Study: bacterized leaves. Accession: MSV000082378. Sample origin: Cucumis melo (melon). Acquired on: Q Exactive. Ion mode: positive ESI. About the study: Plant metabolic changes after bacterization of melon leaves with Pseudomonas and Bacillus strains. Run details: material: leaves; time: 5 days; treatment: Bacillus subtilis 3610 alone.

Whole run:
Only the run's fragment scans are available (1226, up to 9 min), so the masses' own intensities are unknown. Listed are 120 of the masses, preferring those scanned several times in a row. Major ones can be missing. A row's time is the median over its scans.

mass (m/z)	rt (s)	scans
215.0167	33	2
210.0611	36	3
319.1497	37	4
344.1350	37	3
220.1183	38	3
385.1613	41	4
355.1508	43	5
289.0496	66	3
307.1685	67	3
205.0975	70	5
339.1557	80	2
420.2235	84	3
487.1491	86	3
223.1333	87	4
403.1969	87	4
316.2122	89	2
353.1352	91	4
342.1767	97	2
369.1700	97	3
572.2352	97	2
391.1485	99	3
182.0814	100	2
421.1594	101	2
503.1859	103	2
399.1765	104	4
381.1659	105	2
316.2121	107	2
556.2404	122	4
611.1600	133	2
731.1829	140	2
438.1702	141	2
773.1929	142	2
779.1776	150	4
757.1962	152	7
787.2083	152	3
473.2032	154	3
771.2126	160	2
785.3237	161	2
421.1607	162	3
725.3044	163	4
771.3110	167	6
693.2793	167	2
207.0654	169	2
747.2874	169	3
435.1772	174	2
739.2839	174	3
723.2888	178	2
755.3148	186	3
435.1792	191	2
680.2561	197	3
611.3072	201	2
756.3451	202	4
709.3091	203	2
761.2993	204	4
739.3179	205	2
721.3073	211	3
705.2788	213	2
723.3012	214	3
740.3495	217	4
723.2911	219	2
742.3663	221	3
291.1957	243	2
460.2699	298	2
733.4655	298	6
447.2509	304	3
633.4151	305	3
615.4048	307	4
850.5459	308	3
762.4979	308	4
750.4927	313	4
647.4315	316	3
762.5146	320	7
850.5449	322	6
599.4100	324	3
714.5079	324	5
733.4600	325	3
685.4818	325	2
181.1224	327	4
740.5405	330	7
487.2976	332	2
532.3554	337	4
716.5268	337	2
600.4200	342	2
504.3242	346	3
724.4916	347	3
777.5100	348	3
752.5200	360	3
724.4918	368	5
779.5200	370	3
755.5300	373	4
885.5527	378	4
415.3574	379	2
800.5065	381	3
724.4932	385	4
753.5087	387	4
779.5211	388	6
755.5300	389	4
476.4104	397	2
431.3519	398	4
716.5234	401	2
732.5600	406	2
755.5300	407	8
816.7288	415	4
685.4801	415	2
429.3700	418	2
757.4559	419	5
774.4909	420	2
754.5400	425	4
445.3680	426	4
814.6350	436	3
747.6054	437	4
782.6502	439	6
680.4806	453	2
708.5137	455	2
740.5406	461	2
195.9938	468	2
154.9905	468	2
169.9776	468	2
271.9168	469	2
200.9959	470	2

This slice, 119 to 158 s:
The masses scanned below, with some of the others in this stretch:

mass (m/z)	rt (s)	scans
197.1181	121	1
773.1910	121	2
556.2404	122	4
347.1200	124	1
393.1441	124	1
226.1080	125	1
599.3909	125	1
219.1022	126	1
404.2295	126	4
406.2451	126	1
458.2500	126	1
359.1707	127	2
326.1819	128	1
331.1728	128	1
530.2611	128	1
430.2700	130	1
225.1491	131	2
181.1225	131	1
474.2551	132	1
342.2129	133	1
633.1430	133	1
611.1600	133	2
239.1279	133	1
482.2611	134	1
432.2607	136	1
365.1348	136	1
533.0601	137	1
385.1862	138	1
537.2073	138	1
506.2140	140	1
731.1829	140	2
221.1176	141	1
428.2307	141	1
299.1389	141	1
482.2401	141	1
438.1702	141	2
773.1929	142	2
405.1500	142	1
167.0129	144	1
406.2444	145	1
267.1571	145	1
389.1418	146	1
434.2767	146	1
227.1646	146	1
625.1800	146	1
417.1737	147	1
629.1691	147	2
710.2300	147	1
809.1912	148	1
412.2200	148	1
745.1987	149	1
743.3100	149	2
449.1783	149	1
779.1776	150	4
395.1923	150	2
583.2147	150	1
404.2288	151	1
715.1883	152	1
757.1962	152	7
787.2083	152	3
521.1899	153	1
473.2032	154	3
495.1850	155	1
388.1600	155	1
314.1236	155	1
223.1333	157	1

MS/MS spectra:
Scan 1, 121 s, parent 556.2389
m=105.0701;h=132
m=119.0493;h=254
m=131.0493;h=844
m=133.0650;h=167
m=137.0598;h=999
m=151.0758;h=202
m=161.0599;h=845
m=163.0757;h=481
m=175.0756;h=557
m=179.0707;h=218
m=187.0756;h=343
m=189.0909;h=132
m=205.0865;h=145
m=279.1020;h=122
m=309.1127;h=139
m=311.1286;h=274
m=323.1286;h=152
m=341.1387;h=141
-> [M+NH4]+ of C26H34O12; a weak lead is COc1cc(C(OC2OC(CO)C(O)C(O)C2O)C(CO)Oc2ccc(C=CCO)cc2OC)ccc1O or something close to it.
Peak assignments: 105.0701 C8H9+ | 119.0493 C8H7O+ | 131.0493 C9H7O+ | 133.0650 C9H9O+ | 137.0598 C8H9O2+ | 151.0758 C9H11O2+ | 161.0599 C10H9O2+ | 163.0757 C10H11O2+ | 175.0756 C11H11O2+ | 179.0707 C10H11O3+ | 187.0756 C12H11O2+ | 189.0909 C12H13O2+ | 205.0865 C12H13O3+ | 279.1020 C18H15O3+

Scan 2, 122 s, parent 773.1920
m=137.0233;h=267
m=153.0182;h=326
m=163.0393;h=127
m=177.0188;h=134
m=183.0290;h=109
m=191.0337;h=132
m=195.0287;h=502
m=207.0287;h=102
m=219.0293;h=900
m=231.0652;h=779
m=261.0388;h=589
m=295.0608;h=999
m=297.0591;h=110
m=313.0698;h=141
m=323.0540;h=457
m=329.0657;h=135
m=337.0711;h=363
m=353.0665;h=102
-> C36H37O19+; most likely C36H36O19 as [M+H]+. No structure assigned.
Peak assignments: 137.0233 C7H5O3+ | 153.0182 C7H5O4+ | 163.0393 C9H7O3+ | 177.0188 C9H5O4+ | 183.0290 C8H7O5+ | 191.0337 C10H7O4+ | 195.0287 C9H7O5+ | 207.0287 C10H7O5+ | 219.0293 C11H7O5+ | 231.0652 C13H11O4+ | 261.0388 C13H9O6+ | 295.0608 C17H11O5+ | 313.0698 C17H13O6+ | 323.0540 C18H11O6+ | 329.0657 C17H13O7+ | 337.0711 C19H13O6+ | 353.0665 C19H13O7+

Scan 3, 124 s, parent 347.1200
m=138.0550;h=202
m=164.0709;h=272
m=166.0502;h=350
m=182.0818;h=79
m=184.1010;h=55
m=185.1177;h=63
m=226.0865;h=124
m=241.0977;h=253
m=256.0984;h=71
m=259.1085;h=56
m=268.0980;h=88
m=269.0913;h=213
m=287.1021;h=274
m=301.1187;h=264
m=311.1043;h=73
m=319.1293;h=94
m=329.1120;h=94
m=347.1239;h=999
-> Likely calcium adduct ion: CaC17H24N2OCl+.

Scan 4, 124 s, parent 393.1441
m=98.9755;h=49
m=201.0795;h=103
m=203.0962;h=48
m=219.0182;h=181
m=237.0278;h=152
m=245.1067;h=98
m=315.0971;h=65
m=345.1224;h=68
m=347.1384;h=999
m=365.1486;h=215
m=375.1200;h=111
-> Formula candidates: C14H25N4O7S+, score 0.19. Neutral losses: CO to 365.1486, CH2O2 to 347.1384.

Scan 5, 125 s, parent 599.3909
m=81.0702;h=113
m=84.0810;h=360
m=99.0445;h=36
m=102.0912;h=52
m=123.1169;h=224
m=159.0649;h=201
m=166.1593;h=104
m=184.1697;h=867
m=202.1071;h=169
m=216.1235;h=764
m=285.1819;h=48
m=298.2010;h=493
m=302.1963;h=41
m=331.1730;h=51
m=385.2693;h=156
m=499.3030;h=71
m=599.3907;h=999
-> Best ion formula, uncertain: C31H55N2O9+.
Peak assignments: 81.0702 C6H9+ | 84.0810 C5H10N+ | 99.0445 C5H7O2+ | 102.0912 C5H12NO+ | 123.1169 C9H15+ | 159.0649 C7H11O4+ | 166.1593 C11H20N+ | 184.1697 C11H22NO+ | 202.1071 C9H16NO4+ | 216.1235 C10H18NO4+ | 285.1819 C14H25N2O4+ | 298.2010 C16H28NO4+ | 302.1963 C15H28NO5+ | 331.1730 C11H27N2O9+ | 385.2693 C20H37N2O5+ | 499.3030 C25H43N2O8+ | 599.3907 C31H55N2O9+ precursor

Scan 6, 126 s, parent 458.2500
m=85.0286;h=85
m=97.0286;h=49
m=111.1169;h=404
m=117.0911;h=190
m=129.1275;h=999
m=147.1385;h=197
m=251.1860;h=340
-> By mass alone: 147.1385 C8H19O2+, 129.1275 C8H17O+, 117.0911 C6H13O2+, 111.1169 C8H15+, 85.0286 C4H5O2+.

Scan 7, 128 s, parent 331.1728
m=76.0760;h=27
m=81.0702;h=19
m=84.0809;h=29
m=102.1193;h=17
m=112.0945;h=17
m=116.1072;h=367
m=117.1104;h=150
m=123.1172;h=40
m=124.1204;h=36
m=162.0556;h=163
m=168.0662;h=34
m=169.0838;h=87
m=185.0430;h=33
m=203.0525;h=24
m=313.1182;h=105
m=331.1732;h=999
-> The ion is C14H28NaO7+. Another ion of the same compound would help confirm this.

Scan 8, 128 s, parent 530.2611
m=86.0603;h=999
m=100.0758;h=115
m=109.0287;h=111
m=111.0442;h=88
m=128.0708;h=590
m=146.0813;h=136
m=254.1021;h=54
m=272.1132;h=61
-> Best ion formula, uncertain: C26H36N5O7+.
Peak assignments: 86.0603 C4H8NO+ | 100.0758 C5H10NO+ | 109.0287 C6H5O2+ | 111.0442 C6H7O2+ | 128.0708 C6H10NO2+ | 146.0813 C6H12NO3+ | 254.1021 C12H16NO5+ | 272.1132 C12H18NO6+

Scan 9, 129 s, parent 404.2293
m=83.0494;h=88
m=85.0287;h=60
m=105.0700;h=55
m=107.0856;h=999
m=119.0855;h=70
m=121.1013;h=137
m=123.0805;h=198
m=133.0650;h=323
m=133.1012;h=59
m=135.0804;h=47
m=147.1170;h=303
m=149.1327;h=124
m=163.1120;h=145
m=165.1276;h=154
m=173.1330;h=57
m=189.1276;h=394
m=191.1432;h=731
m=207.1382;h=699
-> C19H34NO8+; most likely C19H30O8 as [M+NH4]+. No structure assigned.
Peak assignments: 83.0494 C5H7O+ | 85.0287 C4H5O2+ | 105.0700 C8H9+ | 107.0856 C8H11+ | 119.0855 C9H11+ | 121.1013 C9H13+ | 123.0805 C8H11O+ | 133.0650 C9H9O+ | 133.1012 C10H13+ | 135.0804 C9H11O+ | 147.1170 C11H15+ | 149.1327 C11H17+ | 163.1120 C11H15O+ | 165.1276 C11H17O+ | 173.1330 C13H17+ | 189.1276 C13H17O+ | 191.1432 C13H19O+ | 207.1382 C13H19O2+

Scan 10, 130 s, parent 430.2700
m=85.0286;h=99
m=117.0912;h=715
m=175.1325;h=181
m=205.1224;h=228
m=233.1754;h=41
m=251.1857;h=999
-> Formula candidates: C20H42NNaO5P+, score 0.20. By mass alone: 117.0912 C6H13O2+, 85.0286 C4H5O2+.

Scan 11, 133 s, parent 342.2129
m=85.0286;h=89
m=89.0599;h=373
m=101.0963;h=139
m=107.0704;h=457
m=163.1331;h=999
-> [M+NH4]+ of C14H28O8; probably CCCCOCCOCCOC1OC(CO)C(O)C(O)C1O or a near isomer. Likely class: Organooxygen compounds.
Peak assignments: 85.0286 C4H5O2+ | 89.0599 C4H9O2+ | 101.0963 C6H13O+ | 107.0704 C4H11O3+ | 163.1331 C8H19O3+

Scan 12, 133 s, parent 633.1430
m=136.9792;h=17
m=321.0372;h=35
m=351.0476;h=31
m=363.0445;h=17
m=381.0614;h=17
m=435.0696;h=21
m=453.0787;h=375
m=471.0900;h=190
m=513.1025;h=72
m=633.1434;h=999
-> [M+Na]+ of C27H30O16; a weak lead is Lutonarin, O=c1cc(-c2ccc(O)c(O)c2)oc2cc(OC3OC(CO)C(O)C(O)C3O)c(C3OC(CO)C(O)C(O)C3O)c(O)c12 or something close to it. Likely class: Flavonoids.
Chance of each structure for C27H30O16 [M+Na]+: Lutonarin, O=c1cc(-c2ccc(O)c(O)c2)oc2cc(OC3OC(CO)C(O)C(O)C3O)c(C3OC(CO)C(O)C(O)C3O)c(O)c12 (0.20) | Meloside L, O=c1cc(-c2ccc(O)c(O)c2)oc2cc(O)c(C3OC(CO)C(O)C(O)C3OC3OC(CO)C(O)C(O)C3O)c(O)c12 (0.06) | 2''-O-Galactopyranosylorientin, O=c1cc(-c2ccc(O)c(O)c2)oc2c(C3OC(CO)C(O)C(O)C3OC3OC(CO)C(O)C(O)C3O)c(O)cc(O)c12 (0.04) | none of these (0.70)
Peak assignments: 321.0372 C16H10NaO6+ | 351.0476 C17H12NaO7+ | 381.0614 C20H13O8+ | 435.0696 C21H16NaO9+ | 453.0787 C21H18NaO10+ | 471.0900 C21H20NaO11+ | 633.1434 C27H30NaO16+ precursor

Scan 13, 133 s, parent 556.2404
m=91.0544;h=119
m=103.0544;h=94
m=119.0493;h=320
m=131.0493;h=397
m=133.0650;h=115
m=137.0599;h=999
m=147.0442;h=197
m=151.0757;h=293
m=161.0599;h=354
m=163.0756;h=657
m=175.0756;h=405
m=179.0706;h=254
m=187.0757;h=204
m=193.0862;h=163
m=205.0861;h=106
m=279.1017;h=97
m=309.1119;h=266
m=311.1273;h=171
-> [M+NH4]+ of C26H34O12; a weak lead is COc1cc(C(OC2OC(CO)C(O)C(O)C2O)C(CO)Oc2ccc(C=CCO)cc2OC)ccc1O or something close to it.
Peak assignments: 91.0544 C7H7+ | 103.0544 C8H7+ | 119.0493 C8H7O+ | 131.0493 C9H7O+ | 133.0650 C9H9O+ | 137.0599 C8H9O2+ | 147.0442 C9H7O2+ | 151.0757 C9H11O2+ | 161.0599 C10H9O2+ | 163.0756 C10H11O2+ | 175.0756 C11H11O2+ | 179.0706 C10H11O3+ | 187.0757 C12H11O2+ | 193.0862 C11H13O3+ | 205.0861 C12H13O3+ | 279.1017 C18H15O3+

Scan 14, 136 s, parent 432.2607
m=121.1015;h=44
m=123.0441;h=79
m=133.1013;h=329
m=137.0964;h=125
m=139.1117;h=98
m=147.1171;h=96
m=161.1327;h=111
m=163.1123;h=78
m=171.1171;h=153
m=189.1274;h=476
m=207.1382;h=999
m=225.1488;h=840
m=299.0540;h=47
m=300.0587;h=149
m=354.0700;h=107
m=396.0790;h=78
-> Formula candidates: C21H38NO8+, score 0.43. By mass alone: 171.1171 C13H15+, 163.1123 C11H15O+, 161.1327 C12H17+, 147.1171 C11H15+, 137.0964 C9H13O+, 133.1013 C10H13+, 123.0441 C7H7O2+.

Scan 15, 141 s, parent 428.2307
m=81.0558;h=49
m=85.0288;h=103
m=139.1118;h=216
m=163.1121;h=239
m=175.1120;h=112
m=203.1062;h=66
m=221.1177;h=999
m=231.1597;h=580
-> By mass alone: 163.1121 C11H15O+, 139.1118 C9H15O+, 85.0288 C4H5O2+.

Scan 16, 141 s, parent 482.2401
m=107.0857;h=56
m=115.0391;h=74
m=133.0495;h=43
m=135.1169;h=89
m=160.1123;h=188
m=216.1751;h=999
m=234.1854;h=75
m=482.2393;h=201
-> Best ion formula, uncertain: C24H36NO9+.
Peak assignments: 107.0857 C8H11+ | 115.0391 C5H7O3+ | 133.0495 C5H9O4+ | 135.1169 C10H15+ | 160.1123 C11H14N+ | 216.1751 C15H22N+ | 234.1854 C15H24NO+ | 482.2393 C24H36NO9+ precursor

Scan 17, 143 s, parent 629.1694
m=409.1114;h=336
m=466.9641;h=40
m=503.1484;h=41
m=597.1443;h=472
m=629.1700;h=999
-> Best ion formula, uncertain: C25H34NaO17+. A better scan would help confirm this.
Peak assignments: 597.1443 C24H30NaO16+ (CH4O lost) | 629.1700 C25H34NaO17+ precursor

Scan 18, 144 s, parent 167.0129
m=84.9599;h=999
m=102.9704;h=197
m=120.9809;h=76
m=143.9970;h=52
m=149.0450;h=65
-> Likely inorganic or metal-containing ion.

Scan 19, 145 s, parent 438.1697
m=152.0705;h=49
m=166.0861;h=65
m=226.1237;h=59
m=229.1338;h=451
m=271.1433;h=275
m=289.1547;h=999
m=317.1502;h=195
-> Formula candidates: C20H28N3O6S+, score 0.79. Top candidate: [M+H]+ of C20H27N3O6S. Assuming C20H28N3O6S+: assigned product ions: 317.1502 C17H21N2O4+, 289.1547 C16H21N2O3+, 271.1433 C16H19N2O2+, 229.1338 C14H17N2O+, 226.1237 C15H16NO+, 166.0861 C9H12NO2+, 152.0705 C8H10NO2+.

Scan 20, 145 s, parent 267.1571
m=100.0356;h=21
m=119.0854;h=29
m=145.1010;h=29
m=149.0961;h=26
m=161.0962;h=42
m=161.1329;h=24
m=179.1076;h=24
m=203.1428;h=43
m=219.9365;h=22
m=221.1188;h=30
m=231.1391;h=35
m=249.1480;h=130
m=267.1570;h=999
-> Best ion formula, uncertain: C13H24NaO4+. This spectrum alone may not be enough to confirm it.

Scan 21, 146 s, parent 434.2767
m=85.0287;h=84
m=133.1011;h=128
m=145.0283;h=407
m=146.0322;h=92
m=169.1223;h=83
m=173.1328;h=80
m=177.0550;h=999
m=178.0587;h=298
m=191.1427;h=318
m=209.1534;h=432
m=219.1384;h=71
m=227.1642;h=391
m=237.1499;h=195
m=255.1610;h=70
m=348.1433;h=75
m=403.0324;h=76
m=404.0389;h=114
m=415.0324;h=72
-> By mass alone: 173.1328 C13H17+, 133.1011 C10H13+, 85.0287 C4H5O2+.

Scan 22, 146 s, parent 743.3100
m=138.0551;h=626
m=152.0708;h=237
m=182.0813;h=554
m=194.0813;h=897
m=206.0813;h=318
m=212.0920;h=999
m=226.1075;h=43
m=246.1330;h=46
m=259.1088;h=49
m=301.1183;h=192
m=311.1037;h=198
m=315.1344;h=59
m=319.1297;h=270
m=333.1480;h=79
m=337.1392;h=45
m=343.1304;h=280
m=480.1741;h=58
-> By mass alone: 152.0708 C8H10NO2+, 138.0551 C7H8NO2+.

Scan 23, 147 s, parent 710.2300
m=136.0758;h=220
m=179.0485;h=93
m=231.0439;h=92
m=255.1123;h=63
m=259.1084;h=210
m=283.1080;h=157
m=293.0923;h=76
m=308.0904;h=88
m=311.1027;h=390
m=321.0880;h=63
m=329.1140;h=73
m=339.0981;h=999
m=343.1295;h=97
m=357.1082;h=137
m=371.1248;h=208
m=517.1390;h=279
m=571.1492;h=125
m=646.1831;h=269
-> By mass alone: 136.0758 C8H10NO+.

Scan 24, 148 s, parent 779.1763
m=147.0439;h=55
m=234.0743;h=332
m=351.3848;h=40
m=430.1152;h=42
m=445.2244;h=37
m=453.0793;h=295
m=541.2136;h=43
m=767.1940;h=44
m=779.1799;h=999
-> [M+Na]+ of C36H36O18; a weak lead is Isovitexin 7-O-(6'''-caffeoyl)-glucopyranoside, O=C(C=Cc1ccc(O)c(O)c1)OCC1OC(Oc2cc3oc(-c4ccc(O)cc4)cc(=O)c3c(O)c2C2OC(CO)C(O)C(O)C2O)C(O)C(O)C1O or something close to it. Likely class: Flavonoids. A better scan would help confirm this.
Chance of each structure for C36H36O18 [M+Na]+: Isovitexin 7-O-(6'''-caffeoyl)-glucopyranoside, O=C(C=Cc1ccc(O)c(O)c1)OCC1OC(Oc2cc3oc(-c4ccc(O)cc4)cc(=O)c3c(O)c2C2OC(CO)C(O)C(O)C2O)C(O)C(O)C1O (0.11) | O=C(C=Cc1ccc(O)c(O)c1)OCC1OC(OC2C(c3c(O)cc4oc(-c5ccc(O)cc5)cc(=O)c4c3O)OC(CO)C(O)C2O)C(O)C(O)C1O (0.05) | none of these (0.84)
Peak assignments: 147.0439 C9H7O2+ | 453.0793 C21H18NaO10+ | 779.1799 C36H36NaO18+ precursor

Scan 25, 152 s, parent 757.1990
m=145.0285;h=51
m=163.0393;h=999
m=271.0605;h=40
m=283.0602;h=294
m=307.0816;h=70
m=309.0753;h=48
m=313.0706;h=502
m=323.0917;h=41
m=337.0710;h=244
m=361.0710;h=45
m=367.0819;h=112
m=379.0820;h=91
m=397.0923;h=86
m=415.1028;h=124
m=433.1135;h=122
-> Elutes with scan 24, and the two masses fit one molecule, C36H36O18, as [M+Na]+ there and [M+H]+ here. Without that clue: [M+H]+ of C36H36O18; a weak lead is O=C(C=Cc1ccc(O)c(O)c1)OCC1OC(OC2C(c3c(O)cc4oc(-c5ccc(O)cc5)cc(=O)c4c3O)OC(CO)C(O)C2O)C(O)C(O)C1O or something close to it. Likely class: Flavonoids.
Chance of each structure for C36H36O18 [M+H]+: O=C(C=Cc1ccc(O)c(O)c1)OCC1OC(OC2C(c3c(O)cc4oc(-c5ccc(O)cc5)cc(=O)c4c3O)OC(CO)C(O)C2O)C(O)C(O)C1O (0.23) | Isovitexin 7-O-(6'''-caffeoyl)-glucopyranoside, O=C(C=Cc1ccc(O)c(O)c1)OCC1OC(Oc2cc3oc(-c4ccc(O)cc4)cc(=O)c3c(O)c2C2OC(CO)C(O)C(O)C2O)C(O)C(O)C1O (0.08) | none of these (0.69)
Peak assignments: 145.0285 C9H5O2+ | 163.0393 C9H7O3+ | 271.0605 C15H11O5+ | 283.0602 C16H11O5+ | 307.0816 C15H15O7+ | 309.0753 C18H13O5+ | 313.0706 C17H13O6+ | 323.0917 C19H15O5+ | 337.0710 C19H13O6+ | 361.0710 C21H13O6+ | 367.0819 C20H15O7+ | 379.0820 C21H15O7+ | 397.0923 C21H17O8+ | 415.1028 C21H19O9+ | 433.1135 C21H21O10+

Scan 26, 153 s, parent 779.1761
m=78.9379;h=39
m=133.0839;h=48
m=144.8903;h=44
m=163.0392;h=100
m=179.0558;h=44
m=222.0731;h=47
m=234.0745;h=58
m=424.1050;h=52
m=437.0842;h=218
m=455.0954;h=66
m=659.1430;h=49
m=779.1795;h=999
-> [M+Na]+ of C36H36O18; a weak lead is Isovitexin 7-O-(6'''-caffeoyl)-glucopyranoside, O=C(C=Cc1ccc(O)c(O)c1)OCC1OC(Oc2cc3oc(-c4ccc(O)cc4)cc(=O)c3c(O)c2C2OC(CO)C(O)C(O)C2O)C(O)C(O)C1O or something close to it. Likely class: Flavonoids. A better scan would help confirm this.
Chance of each structure for C36H36O18 [M+Na]+: Isovitexin 7-O-(6'''-caffeoyl)-glucopyranoside, O=C(C=Cc1ccc(O)c(O)c1)OCC1OC(Oc2cc3oc(-c4ccc(O)cc4)cc(=O)c3c(O)c2C2OC(CO)C(O)C(O)C2O)C(O)C(O)C1O (0.11) | O=C(C=Cc1ccc(O)c(O)c1)OCC1OC(OC2C(c3c(O)cc4oc(-c5ccc(O)cc5)cc(=O)c4c3O)OC(CO)C(O)C2O)C(O)C(O)C1O (0.05) | none of these (0.84)
Peak assignments: 163.0392 C9H7O3+ | 179.0558 C6H11O6+ | 437.0842 C21H18NaO9+ | 455.0954 C21H20NaO10+ | 659.1430 C34H27O14+ | 779.1795 C36H36NaO18+ precursor

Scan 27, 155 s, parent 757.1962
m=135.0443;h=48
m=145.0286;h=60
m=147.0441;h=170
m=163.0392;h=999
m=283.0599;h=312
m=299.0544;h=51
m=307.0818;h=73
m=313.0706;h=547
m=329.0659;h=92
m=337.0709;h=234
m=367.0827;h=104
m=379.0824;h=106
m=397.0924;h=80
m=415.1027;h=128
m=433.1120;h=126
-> Elutes with scan 24, and the two masses fit one molecule, C36H36O18, as [M+Na]+ there and [M+H]+ here. Without that clue: [M+H]+ of C36H36O18; a weak lead is O=C(C=Cc1ccc(O)c(O)c1)OCC1OC(OC2C(c3c(O)cc4oc(-c5ccc(O)cc5)cc(=O)c4c3O)OC(CO)C(O)C2O)C(O)C(O)C1O or something close to it. Likely class: Flavonoids.
Chance of each structure for C36H36O18 [M+H]+: O=C(C=Cc1ccc(O)c(O)c1)OCC1OC(OC2C(c3c(O)cc4oc(-c5ccc(O)cc5)cc(=O)c4c3O)OC(CO)C(O)C2O)C(O)C(O)C1O (0.23) | Isovitexin 7-O-(6'''-caffeoyl)-glucopyranoside, O=C(C=Cc1ccc(O)c(O)c1)OCC1OC(Oc2cc3oc(-c4ccc(O)cc4)cc(=O)c3c(O)c2C2OC(CO)C(O)C(O)C2O)C(O)C(O)C1O (0.08) | none of these (0.69)
Peak assignments: 135.0443 C8H7O2+ | 145.0286 C9H5O2+ | 147.0441 C9H7O2+ | 163.0392 C9H7O3+ | 283.0599 C16H11O5+ | 299.0544 C16H11O6+ | 307.0818 C15H15O7+ | 313.0706 C17H13O6+ | 329.0659 C17H13O7+ | 337.0709 C19H13O6+ | 367.0827 C20H15O7+ | 379.0824 C21H15O7+ | 397.0924 C21H17O8+ | 415.1027 C21H19O9+ | 433.1120 C21H21O10+

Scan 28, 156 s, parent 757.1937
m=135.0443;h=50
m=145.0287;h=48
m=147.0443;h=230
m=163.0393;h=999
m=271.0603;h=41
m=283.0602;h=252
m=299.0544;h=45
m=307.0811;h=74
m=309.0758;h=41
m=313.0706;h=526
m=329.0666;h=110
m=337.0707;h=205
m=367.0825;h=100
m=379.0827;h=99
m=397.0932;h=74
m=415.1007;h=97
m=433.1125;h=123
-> Comes out with scan 24, and together they fit one molecule, C36H36O18, as [M+Na]+ there and [M+H]+ here. From this scan alone: [M+H]+ of C36H36O18; a weak lead is O=C(C=Cc1ccc(O)c(O)c1)OCC1OC(OC2C(c3c(O)cc4oc(-c5ccc(O)cc5)cc(=O)c4c3O)OC(CO)C(O)C2O)C(O)C(O)C1O or something close to it. Likely class: Flavonoids.
Chance of each structure for C36H36O18 [M+H]+: O=C(C=Cc1ccc(O)c(O)c1)OCC1OC(OC2C(c3c(O)cc4oc(-c5ccc(O)cc5)cc(=O)c4c3O)OC(CO)C(O)C2O)C(O)C(O)C1O (0.23) | Isovitexin 7-O-(6'''-caffeoyl)-glucopyranoside, O=C(C=Cc1ccc(O)c(O)c1)OCC1OC(Oc2cc3oc(-c4ccc(O)cc4)cc(=O)c3c(O)c2C2OC(CO)C(O)C(O)C2O)C(O)C(O)C1O (0.08) | none of these (0.69)
Peak assignments: 135.0443 C8H7O2+ | 145.0287 C9H5O2+ | 147.0443 C9H7O2+ | 163.0393 C9H7O3+ | 271.0603 C15H11O5+ | 283.0602 C16H11O5+ | 299.0544 C16H11O6+ | 307.0811 C15H15O7+ | 309.0758 C18H13O5+ | 313.0706 C17H13O6+ | 329.0666 C17H13O7+ | 337.0707 C19H13O6+ | 367.0825 C20H15O7+ | 379.0827 C21H15O7+ | 397.0932 C21H17O8+ | 433.1125 C21H21O10+

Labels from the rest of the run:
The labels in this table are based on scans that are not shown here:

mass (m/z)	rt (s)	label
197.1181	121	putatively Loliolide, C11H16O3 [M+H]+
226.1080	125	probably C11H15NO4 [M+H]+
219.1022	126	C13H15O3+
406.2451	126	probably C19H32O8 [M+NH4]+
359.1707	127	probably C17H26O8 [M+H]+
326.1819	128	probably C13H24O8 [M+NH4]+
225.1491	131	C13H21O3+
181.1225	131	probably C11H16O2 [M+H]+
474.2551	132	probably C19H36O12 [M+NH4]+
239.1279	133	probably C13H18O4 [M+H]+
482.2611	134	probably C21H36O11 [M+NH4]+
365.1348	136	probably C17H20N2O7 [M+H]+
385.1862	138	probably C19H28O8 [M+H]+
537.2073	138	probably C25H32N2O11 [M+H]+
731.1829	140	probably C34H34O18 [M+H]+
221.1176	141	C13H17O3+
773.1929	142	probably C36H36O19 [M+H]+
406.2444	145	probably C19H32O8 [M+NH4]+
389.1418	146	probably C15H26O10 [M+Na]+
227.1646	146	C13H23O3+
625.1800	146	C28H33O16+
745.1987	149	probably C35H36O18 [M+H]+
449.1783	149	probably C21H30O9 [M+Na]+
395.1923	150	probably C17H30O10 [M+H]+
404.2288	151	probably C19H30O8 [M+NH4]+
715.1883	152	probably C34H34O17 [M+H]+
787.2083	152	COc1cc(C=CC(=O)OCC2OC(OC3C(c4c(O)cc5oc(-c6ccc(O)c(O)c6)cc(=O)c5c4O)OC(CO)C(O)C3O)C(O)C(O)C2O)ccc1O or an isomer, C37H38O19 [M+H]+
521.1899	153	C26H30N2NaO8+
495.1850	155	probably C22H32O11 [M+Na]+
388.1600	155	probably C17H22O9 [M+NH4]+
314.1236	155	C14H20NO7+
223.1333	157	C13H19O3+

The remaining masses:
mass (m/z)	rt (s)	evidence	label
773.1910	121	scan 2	probably C36H36O19 [M+H]+
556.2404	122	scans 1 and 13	tentatively COc1cc(C(OC2OC(CO)C(O)C(O)C2O)C(CO)Oc2ccc(C=CCO)cc2OC)ccc1O or an isomer, C26H34O12 [M+NH4]+
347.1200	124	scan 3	probably a calcium adduct ion
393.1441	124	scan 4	unknown
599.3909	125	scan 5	tentatively C31H55N2O9+
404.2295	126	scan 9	probably C19H30O8 [M+NH4]+
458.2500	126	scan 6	unknown
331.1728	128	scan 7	probably C14H28NaO7+
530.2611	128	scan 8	tentatively C26H36N5O7+
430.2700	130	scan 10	unknown
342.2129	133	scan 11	likely CCCCOCCOCCOC1OC(CO)C(O)C(O)C1O or an isomer, C14H28O8 [M+NH4]+, usually a lab contaminant
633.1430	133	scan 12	tentatively Lutonarin or an isomer, C27H30O16 [M+Na]+
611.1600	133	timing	probably [M+H]+ of the molecule that gives 633.1430 (tentatively Lutonarin or an isomer)
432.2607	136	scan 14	unknown
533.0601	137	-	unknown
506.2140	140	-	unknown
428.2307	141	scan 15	unknown
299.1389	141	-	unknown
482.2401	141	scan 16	tentatively C24H36NO9+
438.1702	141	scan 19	unknown
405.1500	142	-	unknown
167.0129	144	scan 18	probably an inorganic or metal-containing ion
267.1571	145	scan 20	tentatively C13H24NaO4+
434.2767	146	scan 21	unknown
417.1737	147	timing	probably [M+Na]+ of the molecule that gives 395.1923 (C17H30O10)
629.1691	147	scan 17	tentatively C25H34NaO17+
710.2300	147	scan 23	unknown
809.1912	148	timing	probably [M+Na]+ of the molecule that gives 787.2083 (C37H38O19)
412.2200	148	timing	probably [M+NH4]+ of the molecule that gives 395.1923 (C17H30O10)
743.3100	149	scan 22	unknown
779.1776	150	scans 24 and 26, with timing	tentatively Isovitexin 7-O-(6'''-caffeoyl)-glucopyranoside or an isomer, C36H36O18 [M+Na]+, though it may just be [M+Na]+ of the molecule that gives 757.1962 (C36H36O18)
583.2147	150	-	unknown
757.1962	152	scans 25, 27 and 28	tentatively O=C(C=Cc1ccc(O)c(O)c1)OCC1OC(OC2C(c3c(O)cc4oc(-c5ccc(O)cc5)cc(=O)c4c3O)OC(CO)C(O)C2O)C(O)C(O)C1O or an isomer, C36H36O18 [M+H]+
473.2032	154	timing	probably [M+H]+ of the molecule that gives 495.1850 (C22H32O11)

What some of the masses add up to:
- At 133 s, 2 masses probably come from one molecule, tentatively Lutonarin or an isomer (C27H30O16): 633.1430 [M+Na]+ and 611.1600 [M+H]+.
- At 150 s, 3 masses probably come from one molecule, C17H30O10: 395.1923 [M+H]+, 417.1737 [M+Na]+ and 412.2200 [M+NH4]+.
- At 152 s, 2 masses probably come from one molecule, COc1cc(C=CC(=O)OCC2OC(OC3C(c4c(O)cc5oc(-c6ccc(O)c(O)c6)cc(=O)c5c4O)OC(CO)C(O)C3O)C(O)C(O)C2O)ccc1O or an isomer (C37H38O19): 787.2083 [M+H]+ and 809.1912 [M+Na]+.
- At 155 s, 2 masses probably come from one molecule, C22H32O11: 495.1850 [M+Na]+ and 473.2032 [M+H]+.